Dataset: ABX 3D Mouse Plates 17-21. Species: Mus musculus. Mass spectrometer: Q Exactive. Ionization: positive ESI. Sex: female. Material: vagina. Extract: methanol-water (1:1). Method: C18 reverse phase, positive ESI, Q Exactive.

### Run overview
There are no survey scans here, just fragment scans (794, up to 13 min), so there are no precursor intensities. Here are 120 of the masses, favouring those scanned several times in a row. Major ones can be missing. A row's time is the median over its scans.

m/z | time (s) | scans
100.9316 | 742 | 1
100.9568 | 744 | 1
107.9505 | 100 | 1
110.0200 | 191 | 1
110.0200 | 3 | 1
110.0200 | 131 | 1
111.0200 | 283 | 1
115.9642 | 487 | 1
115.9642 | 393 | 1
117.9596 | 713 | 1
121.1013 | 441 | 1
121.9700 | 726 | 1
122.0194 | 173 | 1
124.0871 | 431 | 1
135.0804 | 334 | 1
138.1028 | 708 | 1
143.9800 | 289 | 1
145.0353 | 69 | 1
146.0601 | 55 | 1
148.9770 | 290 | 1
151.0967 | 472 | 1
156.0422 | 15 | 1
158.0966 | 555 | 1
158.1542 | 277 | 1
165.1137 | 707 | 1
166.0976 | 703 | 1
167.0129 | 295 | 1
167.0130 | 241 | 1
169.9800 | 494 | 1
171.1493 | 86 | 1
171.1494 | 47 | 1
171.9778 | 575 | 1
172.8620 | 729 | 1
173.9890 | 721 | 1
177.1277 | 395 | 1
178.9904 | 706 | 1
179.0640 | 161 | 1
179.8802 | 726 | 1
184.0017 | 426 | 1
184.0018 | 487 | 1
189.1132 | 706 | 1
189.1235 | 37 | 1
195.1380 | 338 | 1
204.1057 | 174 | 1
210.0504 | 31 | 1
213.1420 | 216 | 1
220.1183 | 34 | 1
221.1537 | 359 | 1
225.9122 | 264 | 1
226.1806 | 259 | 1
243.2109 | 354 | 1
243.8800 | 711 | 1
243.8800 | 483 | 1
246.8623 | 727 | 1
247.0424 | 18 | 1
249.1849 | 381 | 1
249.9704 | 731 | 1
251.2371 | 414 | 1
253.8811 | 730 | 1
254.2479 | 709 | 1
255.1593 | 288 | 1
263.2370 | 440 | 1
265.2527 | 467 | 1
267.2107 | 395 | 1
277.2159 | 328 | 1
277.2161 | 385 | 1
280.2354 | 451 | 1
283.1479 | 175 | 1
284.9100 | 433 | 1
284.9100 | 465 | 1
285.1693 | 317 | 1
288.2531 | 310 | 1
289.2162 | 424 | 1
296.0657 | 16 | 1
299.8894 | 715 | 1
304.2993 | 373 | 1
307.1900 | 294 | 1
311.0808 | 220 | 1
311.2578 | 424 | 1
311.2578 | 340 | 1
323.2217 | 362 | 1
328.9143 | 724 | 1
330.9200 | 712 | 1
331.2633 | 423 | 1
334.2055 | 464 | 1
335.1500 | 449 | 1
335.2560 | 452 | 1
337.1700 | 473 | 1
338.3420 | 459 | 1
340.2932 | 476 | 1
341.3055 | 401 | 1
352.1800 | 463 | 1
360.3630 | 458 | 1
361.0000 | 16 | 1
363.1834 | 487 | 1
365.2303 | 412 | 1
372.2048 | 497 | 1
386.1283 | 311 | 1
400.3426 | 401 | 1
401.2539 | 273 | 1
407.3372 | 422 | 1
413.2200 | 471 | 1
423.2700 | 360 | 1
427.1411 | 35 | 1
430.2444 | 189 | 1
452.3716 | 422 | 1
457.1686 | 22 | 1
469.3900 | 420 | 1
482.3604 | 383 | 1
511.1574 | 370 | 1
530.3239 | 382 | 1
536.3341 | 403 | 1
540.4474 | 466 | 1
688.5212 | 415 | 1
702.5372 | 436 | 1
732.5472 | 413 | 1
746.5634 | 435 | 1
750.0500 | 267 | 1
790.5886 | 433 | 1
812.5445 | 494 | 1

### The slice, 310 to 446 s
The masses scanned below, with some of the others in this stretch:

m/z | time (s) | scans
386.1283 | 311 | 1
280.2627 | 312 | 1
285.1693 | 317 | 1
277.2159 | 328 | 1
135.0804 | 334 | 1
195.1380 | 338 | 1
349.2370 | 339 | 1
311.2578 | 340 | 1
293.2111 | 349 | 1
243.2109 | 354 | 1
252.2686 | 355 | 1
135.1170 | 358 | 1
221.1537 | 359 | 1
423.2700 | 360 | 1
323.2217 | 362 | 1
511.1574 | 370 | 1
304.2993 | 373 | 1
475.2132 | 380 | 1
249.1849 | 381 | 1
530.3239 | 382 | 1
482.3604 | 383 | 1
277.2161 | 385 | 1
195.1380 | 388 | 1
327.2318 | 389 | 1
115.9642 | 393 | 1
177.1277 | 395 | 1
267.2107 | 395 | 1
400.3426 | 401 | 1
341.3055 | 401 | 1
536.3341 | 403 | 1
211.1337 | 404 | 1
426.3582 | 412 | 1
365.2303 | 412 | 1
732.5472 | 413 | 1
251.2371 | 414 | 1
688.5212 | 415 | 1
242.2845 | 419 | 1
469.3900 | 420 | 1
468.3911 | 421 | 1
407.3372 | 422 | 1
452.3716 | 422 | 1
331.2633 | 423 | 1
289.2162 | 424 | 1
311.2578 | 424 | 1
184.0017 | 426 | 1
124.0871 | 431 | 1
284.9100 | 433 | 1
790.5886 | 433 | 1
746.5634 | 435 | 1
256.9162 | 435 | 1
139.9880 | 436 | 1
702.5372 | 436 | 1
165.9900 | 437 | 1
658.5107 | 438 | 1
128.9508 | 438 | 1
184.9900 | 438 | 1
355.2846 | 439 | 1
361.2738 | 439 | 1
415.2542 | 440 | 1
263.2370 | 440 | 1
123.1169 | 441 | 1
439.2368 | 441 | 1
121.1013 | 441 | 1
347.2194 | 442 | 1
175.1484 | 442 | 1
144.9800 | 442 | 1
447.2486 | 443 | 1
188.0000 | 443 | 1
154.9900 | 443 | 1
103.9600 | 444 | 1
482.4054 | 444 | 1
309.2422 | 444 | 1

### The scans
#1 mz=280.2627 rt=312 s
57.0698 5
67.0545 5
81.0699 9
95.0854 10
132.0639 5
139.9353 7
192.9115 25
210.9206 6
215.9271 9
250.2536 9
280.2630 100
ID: Small ions: 95.0854 C7H11+, 81.0699 C6H9+, 67.0545 C5H7+, 57.0698 C4H9+. No formula scored well. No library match.

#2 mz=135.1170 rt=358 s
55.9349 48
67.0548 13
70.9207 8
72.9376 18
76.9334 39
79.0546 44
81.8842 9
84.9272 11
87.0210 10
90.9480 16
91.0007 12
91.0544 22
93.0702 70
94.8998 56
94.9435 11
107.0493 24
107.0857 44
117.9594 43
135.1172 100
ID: Ion formula C10H15+; adduct and structure open.

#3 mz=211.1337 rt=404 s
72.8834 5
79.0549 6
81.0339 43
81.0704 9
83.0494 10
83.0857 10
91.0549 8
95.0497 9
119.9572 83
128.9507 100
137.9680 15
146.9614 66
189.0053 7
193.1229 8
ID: C12H19O3+; most likely C12H18O3 as [M+H]+. No structure assigned. Some main peaks are unassigned, so the spectrum may be mixed.

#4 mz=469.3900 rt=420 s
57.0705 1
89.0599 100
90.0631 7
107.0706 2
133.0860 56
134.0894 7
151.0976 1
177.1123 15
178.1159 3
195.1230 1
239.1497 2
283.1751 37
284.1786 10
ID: Small ions: 133.0860 C6H13O3+, 89.0599 C4H9O2+. Commonly read as 133.0860 (polyethylene glycol unit), 89.0599 (polyethylene glycol unit), though other structures fit. No formula scored well. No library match.

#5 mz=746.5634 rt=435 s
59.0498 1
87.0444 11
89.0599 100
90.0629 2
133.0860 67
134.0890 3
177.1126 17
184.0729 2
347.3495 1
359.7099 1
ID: C37H80NO13+; most likely C37H76O13 as [M+NH4]+. No structure assigned. Class: Organooxygen compounds.
Fragment ions:
- 87.0444 = C4H7O2+
- 89.0599 = C4H9O2+
- 133.0860 = C6H13O3+
- 177.1126 = C8H17O4+
Ranked candidates for C37H76O13 [M+NH4]+:
- CCCCCCCCCCCCCOCCOCCOCCOCCOCCOCCOCCOCCOCCOCCOCCOCCO, p=46%
- CC(C)CCCCCCCCCCOCCOCCOCCOCCOCCOCCOCCOCCOCCOCCOCCOCCO, p=4%
- none of these, p=50%

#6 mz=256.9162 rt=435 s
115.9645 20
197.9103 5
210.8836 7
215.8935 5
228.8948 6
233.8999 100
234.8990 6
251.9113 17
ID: Reads as inorganic or metal-containing ion.

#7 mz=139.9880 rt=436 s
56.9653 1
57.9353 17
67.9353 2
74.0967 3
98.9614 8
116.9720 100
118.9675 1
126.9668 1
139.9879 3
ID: Reads as inorganic or metal-containing ion. This scan alone may not settle the call.

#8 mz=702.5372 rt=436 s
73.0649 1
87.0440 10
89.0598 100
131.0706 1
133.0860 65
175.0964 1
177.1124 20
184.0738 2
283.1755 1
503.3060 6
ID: C35H76NO12+; most likely C35H72O12 as [M+NH4]+. No structure assigned.
Fragment ions:
- 87.0440 = C4H7O2+
- 89.0598 = C4H9O2+
- 133.0860 = C6H13O3+
- 177.1124 = C8H17O4+
- 503.3060 = C22H47O12+ (C13H29N lost)
Ranked candidates for C35H72O12 [M+NH4]+:
- CCCCCCCCCCCCCOCCOCCOCCOCCOCCOCCOCCOCCOCCOCCOCCO, p=46%
- CC(C)CCCCCCCCCCOCCOCCOCCOCCOCCOCCOCCOCCOCCOCCOCCO, p=4%
- none of these, p=50%

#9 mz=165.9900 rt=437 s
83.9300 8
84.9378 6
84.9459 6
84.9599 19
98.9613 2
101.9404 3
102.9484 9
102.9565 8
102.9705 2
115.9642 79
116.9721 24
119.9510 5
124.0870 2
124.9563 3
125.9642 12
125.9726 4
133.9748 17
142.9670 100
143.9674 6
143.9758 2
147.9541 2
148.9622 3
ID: Reads as inorganic or metal-containing ion.

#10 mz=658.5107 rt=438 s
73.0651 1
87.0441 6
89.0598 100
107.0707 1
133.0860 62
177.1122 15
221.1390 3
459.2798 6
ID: C33H72NO11+; most likely C33H68O11 as [M+NH4]+. No structure assigned. Class: Organooxygen compounds.
Fragment ions:
- 87.0441 = C4H7O2+
- 89.0598 = C4H9O2+
- 133.0860 = C6H13O3+
- 177.1122 = C8H17O4+
- 459.2798 = C20H43O11+ (C13H29N lost)
Ranked candidates for C33H68O11 [M+NH4]+:
- C13-Alcohol-10-ethoxylate, CCCCCCCCCCCCCOCCOCCOCCOCCOCCOCCOCCOCCOCCOCCO, p=23%
- CCCCCCCCCCCC(C)OCCOCCOCCOCCOCCOCCOCCOCCOCCOCCO, p=20%
- CC(C)CCCCCCCCCCOCCOCCOCCOCCOCCOCCOCCOCCOCCOCCO, p=5%
- none of these, p=52%

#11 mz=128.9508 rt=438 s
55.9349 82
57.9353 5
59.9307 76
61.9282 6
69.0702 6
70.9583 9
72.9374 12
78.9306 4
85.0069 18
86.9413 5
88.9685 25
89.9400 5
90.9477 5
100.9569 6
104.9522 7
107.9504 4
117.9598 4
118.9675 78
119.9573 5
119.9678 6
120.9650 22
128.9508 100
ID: Reads as inorganic or metal-containing ion.

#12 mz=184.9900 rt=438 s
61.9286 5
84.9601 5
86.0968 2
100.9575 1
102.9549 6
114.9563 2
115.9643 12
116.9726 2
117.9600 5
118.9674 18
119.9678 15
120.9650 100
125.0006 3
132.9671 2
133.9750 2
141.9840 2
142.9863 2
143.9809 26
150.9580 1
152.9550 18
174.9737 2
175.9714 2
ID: Reads as inorganic or metal-containing ion.

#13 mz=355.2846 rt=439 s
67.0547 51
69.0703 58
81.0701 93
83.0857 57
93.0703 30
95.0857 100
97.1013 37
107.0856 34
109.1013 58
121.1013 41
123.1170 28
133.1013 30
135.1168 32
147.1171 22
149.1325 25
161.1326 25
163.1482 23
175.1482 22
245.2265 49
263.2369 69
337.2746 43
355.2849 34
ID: C21H39O4+; most likely C21H38O4 as [M+H]+. No structure assigned.
Fragment ions:
- 67.0547 = C5H7+
- 69.0703 = C5H9+
- 81.0701 = C6H9+
- 83.0857 = C6H11+
- 93.0703 = C7H9+
- 95.0857 = C7H11+
- 97.1013 = C7H13+
- 107.0856 = C8H11+
- 109.1013 = C8H13+
- 121.1013 = C9H13+
- 123.1170 = C9H15+
- 133.1013 = C10H13+
- 135.1168 = C10H15+
- 147.1171 = C11H15+
- 149.1325 = C11H17+
- 161.1326 = C12H17+
- 163.1482 = C12H19+ (C9H20O4 lost)
- 175.1482 = C13H19+
- 245.2265 = C18H29+
- 263.2369 = C18H31O+ (C3H8O3 lost)
- 337.2746 = C21H37O3+ (H2O lost)
- 355.2849 = precursor

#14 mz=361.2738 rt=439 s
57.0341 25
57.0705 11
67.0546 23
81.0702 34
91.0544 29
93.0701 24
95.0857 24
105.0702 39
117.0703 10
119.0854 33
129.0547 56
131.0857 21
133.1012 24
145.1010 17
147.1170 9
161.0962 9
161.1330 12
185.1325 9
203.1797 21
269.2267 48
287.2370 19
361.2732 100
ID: Probably MG 20:4, C23H38O4, as [M+H-H2O]+.
Fragment ions:
- 57.0341 = C3H5O+
- 57.0705 = C4H9+
- 67.0546 = C5H7+
- 81.0702 = C6H9+
- 91.0544 = C7H7+
- 93.0701 = C7H9+
- 95.0857 = C7H11+
- 105.0702 = C8H9+
- 117.0703 = C9H9+
- 119.0854 = C9H11+
- 129.0547 = C6H9O3+
- 131.0857 = C10H11+
- 133.1012 = C10H13+
- 145.1010 = C11H13+
- 147.1170 = C11H15+
- 161.0962 = C11H13O+
- 161.1330 = C12H17+
- 185.1325 = C14H17+ (C9H20O3 lost)
- 203.1797 = C15H23+ (C8H14O3 lost)
- 269.2267 = C20H29+ (C3H8O3 lost)
- 287.2370 = C20H31O+ (C3H6O2 lost)
- 361.2732 = precursor

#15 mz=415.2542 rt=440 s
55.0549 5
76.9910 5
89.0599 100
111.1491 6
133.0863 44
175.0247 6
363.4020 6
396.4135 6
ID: Likely Nonaethylene glycol, OCCOCCOCCOCCOCCOCCOCCOCCOCCO (C18H38O10, [M+H]+).
Fragment ions:
- 55.0549 = C4H7+
- 89.0599 = C4H9O2+ (*CCOCCO)
- 133.0863 = C6H13O3+ (*CCOCCOCCO)
- 175.0247 = C6H7O6+
Ranked candidates for C18H38O10 [M+H]+:
- Nonaethylene glycol, OCCOCCOCCOCCOCCOCCOCCOCCOCCO, p=75%
- OCCOCCOCCOCC(COCCO)COCCOCCOCCO, p=6%
- none of these, p=19%

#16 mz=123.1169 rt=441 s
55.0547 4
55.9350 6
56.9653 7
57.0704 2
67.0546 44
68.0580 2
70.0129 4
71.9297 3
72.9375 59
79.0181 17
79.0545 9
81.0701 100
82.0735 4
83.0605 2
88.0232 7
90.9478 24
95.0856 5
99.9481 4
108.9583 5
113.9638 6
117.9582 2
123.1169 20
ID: Ion formula C9H15+; adduct and structure open. This scan alone may not settle the call.
Fragment ions:
- 67.0546 = C5H7+ (C4H8 lost)
- 79.0545 = C6H7+ (C3H8 lost)
- 81.0701 = C6H9+ (C3H6 lost)
- 95.0856 = C7H11+ (C2H4 lost)
- 123.1169 = precursor

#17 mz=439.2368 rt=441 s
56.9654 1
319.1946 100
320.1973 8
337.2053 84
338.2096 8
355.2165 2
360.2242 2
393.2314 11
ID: Neutral losses: CH2O2 to 393.2314. Tentative formulas, best first: C21H35N4O4S+ 0.09. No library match.

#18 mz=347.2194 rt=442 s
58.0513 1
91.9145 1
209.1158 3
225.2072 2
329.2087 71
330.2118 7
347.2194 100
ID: C19H32NaO4+; most likely C19H32O4 as [M+Na]+. No structure assigned.
Fragment ions:
- 329.2087 = C19H30NaO3+ (H2O lost)
- 347.2194 = precursor

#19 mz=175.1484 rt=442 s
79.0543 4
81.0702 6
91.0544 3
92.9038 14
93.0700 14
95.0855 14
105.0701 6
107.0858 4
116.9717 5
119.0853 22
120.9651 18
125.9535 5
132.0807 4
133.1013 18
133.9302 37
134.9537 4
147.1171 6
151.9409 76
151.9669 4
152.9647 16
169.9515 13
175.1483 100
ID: Ion formula C13H19+; adduct and structure open. This scan alone may not settle the call.

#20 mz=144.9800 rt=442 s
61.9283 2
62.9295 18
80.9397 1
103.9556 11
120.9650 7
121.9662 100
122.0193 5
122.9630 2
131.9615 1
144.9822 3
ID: Reads as inorganic or metal-containing ion.

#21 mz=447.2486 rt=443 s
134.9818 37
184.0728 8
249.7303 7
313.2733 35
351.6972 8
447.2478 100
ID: Tentatively CCCCCCCCCCCCCCCC(=O)OCC(O)COP(=O)(O)OC or a related isomer (C20H41O7P, [M+Na]+). This scan alone may not settle the call.
Fragment ions:
- 134.9818 = CH5NaO4P+
- 313.2733 = C19H37O3+ (CH4NaO4P lost)
- 447.2478 = precursor

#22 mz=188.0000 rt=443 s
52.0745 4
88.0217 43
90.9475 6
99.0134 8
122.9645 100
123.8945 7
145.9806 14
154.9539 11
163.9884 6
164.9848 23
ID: Reads as inorganic or metal-containing ion.

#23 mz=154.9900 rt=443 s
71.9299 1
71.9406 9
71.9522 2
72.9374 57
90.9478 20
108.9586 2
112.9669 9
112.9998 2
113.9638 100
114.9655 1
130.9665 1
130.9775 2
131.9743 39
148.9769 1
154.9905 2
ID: Reads as inorganic or metal-containing ion.

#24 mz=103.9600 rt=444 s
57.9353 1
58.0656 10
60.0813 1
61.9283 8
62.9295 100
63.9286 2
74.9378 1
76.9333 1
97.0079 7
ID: Reads as inorganic or metal-containing ion.

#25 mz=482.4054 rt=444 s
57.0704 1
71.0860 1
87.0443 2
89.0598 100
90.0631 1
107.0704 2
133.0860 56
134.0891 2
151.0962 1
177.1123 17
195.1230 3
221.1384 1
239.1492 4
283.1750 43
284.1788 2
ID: C25H56NO7+; most likely C25H52O7 as [M+NH4]+. No structure assigned. Class: Organooxygen compounds.
Fragment ions:
- 283.1750 = C12H27O7+ (C13H29N lost)
Ranked candidates for C25H52O7 [M+NH4]+:
- CCCCCCCCCCCCCOCCOCCOCCOCCOCCOCCO, p=27%
- CCCCCCCCCCCC(C)OCCOCCOCCOCCOCCOCCO (in silico), p=8%
- none of these, p=65%

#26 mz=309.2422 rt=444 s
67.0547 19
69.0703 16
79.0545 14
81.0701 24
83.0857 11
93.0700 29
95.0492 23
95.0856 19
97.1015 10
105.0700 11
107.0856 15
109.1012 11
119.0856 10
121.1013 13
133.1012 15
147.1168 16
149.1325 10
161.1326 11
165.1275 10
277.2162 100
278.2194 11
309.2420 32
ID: Probably FA 18:3;O methyl ester, C19H32O3, as [M+H]+.
Fragment ions:
- 67.0547 = C5H7+
- 69.0703 = C5H9+
- 79.0545 = C6H7+
- 81.0701 = C6H9+
- 83.0857 = C6H11+
- 93.0700 = C7H9+
- 95.0492 = C6H7O+
- 95.0856 = C7H11+
- 97.1015 = C7H13+
- 105.0700 = C8H9+
- 107.0856 = C8H11+
- 109.1012 = C8H13+
- 119.0856 = C9H11+ (C10H22O3 lost)
- 121.1013 = C9H13+ (C10H20O3 lost)
- 133.1012 = C10H13+ (C9H20O3 lost)
- 147.1168 = C11H15+ (C8H18O3 lost)
- 149.1325 = C11H17+ (C8H16O3 lost)
- 161.1326 = C12H17+ (C7H16O3 lost)
- 165.1275 = C11H17O+ (C8H16O2 lost)
- 277.2162 = C18H29O2+ (CH4O lost)
- 309.2420 = precursor

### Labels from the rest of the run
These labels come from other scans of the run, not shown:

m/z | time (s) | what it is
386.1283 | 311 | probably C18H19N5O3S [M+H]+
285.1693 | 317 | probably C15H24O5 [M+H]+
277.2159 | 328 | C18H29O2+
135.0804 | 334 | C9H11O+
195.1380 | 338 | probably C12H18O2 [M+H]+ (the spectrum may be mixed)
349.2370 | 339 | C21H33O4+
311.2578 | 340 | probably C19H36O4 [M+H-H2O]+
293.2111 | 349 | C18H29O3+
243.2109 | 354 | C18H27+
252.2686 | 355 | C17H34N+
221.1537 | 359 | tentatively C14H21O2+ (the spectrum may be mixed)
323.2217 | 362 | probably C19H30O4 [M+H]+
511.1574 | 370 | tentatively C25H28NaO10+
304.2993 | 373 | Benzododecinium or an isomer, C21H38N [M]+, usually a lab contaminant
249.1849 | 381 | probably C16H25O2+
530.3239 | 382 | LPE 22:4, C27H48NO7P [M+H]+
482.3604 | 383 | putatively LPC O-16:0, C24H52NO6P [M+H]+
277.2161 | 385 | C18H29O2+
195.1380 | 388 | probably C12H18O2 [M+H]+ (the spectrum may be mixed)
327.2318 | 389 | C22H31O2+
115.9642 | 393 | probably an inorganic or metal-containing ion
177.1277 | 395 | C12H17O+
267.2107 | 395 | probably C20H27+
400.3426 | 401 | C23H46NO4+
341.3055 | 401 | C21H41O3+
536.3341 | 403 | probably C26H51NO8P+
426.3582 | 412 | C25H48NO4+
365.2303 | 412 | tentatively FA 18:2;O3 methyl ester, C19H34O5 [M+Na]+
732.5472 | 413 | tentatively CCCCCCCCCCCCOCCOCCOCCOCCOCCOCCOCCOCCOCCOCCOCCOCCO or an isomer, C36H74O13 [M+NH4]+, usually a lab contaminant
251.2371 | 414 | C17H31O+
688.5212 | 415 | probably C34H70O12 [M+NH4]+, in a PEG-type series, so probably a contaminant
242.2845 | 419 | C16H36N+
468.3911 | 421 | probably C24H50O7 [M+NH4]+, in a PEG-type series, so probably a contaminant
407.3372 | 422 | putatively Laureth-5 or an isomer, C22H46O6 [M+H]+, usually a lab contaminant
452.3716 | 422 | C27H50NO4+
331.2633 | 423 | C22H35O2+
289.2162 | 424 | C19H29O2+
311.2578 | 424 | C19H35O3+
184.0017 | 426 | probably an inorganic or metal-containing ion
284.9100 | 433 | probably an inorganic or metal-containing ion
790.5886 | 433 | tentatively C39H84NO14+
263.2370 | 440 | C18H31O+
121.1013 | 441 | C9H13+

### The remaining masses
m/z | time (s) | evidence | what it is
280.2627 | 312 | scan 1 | no label
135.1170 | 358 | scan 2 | probably C10H15+
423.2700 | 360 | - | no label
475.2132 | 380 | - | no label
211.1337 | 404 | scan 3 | probably C12H18O3 [M+H]+ (the spectrum may be mixed)
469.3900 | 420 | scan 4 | no label
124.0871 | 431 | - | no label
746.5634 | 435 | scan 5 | probably C37H76O13 [M+NH4]+
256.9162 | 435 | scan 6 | probably an inorganic or metal-containing ion
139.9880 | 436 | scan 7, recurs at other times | probably an inorganic or metal-containing ion (perhaps background, or a peak's tail)
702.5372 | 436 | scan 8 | probably C35H72O12 [M+NH4]+
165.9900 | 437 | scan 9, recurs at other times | probably an inorganic or metal-containing ion (perhaps background, or a peak's tail)
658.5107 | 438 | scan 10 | probably C33H68O11 [M+NH4]+
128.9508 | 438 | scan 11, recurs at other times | probably an inorganic or metal-containing ion (perhaps background, or a peak's tail)
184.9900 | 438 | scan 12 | probably an inorganic or metal-containing ion
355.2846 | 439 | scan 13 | probably C21H38O4 [M+H]+
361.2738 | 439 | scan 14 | likely MG 20:4, C23H38O4 [M+H-H2O]+
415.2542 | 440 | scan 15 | likely Nonaethylene glycol, C18H38O10 [M+H]+, usually a lab contaminant
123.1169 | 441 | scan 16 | probably C9H15+
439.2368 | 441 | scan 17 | no label
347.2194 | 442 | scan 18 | probably C19H32O4 [M+Na]+
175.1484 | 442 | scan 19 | probably C13H19+
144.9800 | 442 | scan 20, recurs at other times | probably an inorganic or metal-containing ion (perhaps background, or a peak's tail)
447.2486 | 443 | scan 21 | tentatively CCCCCCCCCCCCCCCC(=O)OCC(O)COP(=O)(O)OC or an isomer, C20H41O7P [M+Na]+
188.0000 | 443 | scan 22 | probably an inorganic or metal-containing ion
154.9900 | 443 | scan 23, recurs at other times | probably an inorganic or metal-containing ion (perhaps background, or a peak's tail)
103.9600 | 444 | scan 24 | probably an inorganic or metal-containing ion
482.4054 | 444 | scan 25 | probably C25H52O7 [M+NH4]+, in a PEG-type series, so probably a contaminant
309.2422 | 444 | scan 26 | likely FA 18:3;O methyl ester, C19H32O3 [M+H]+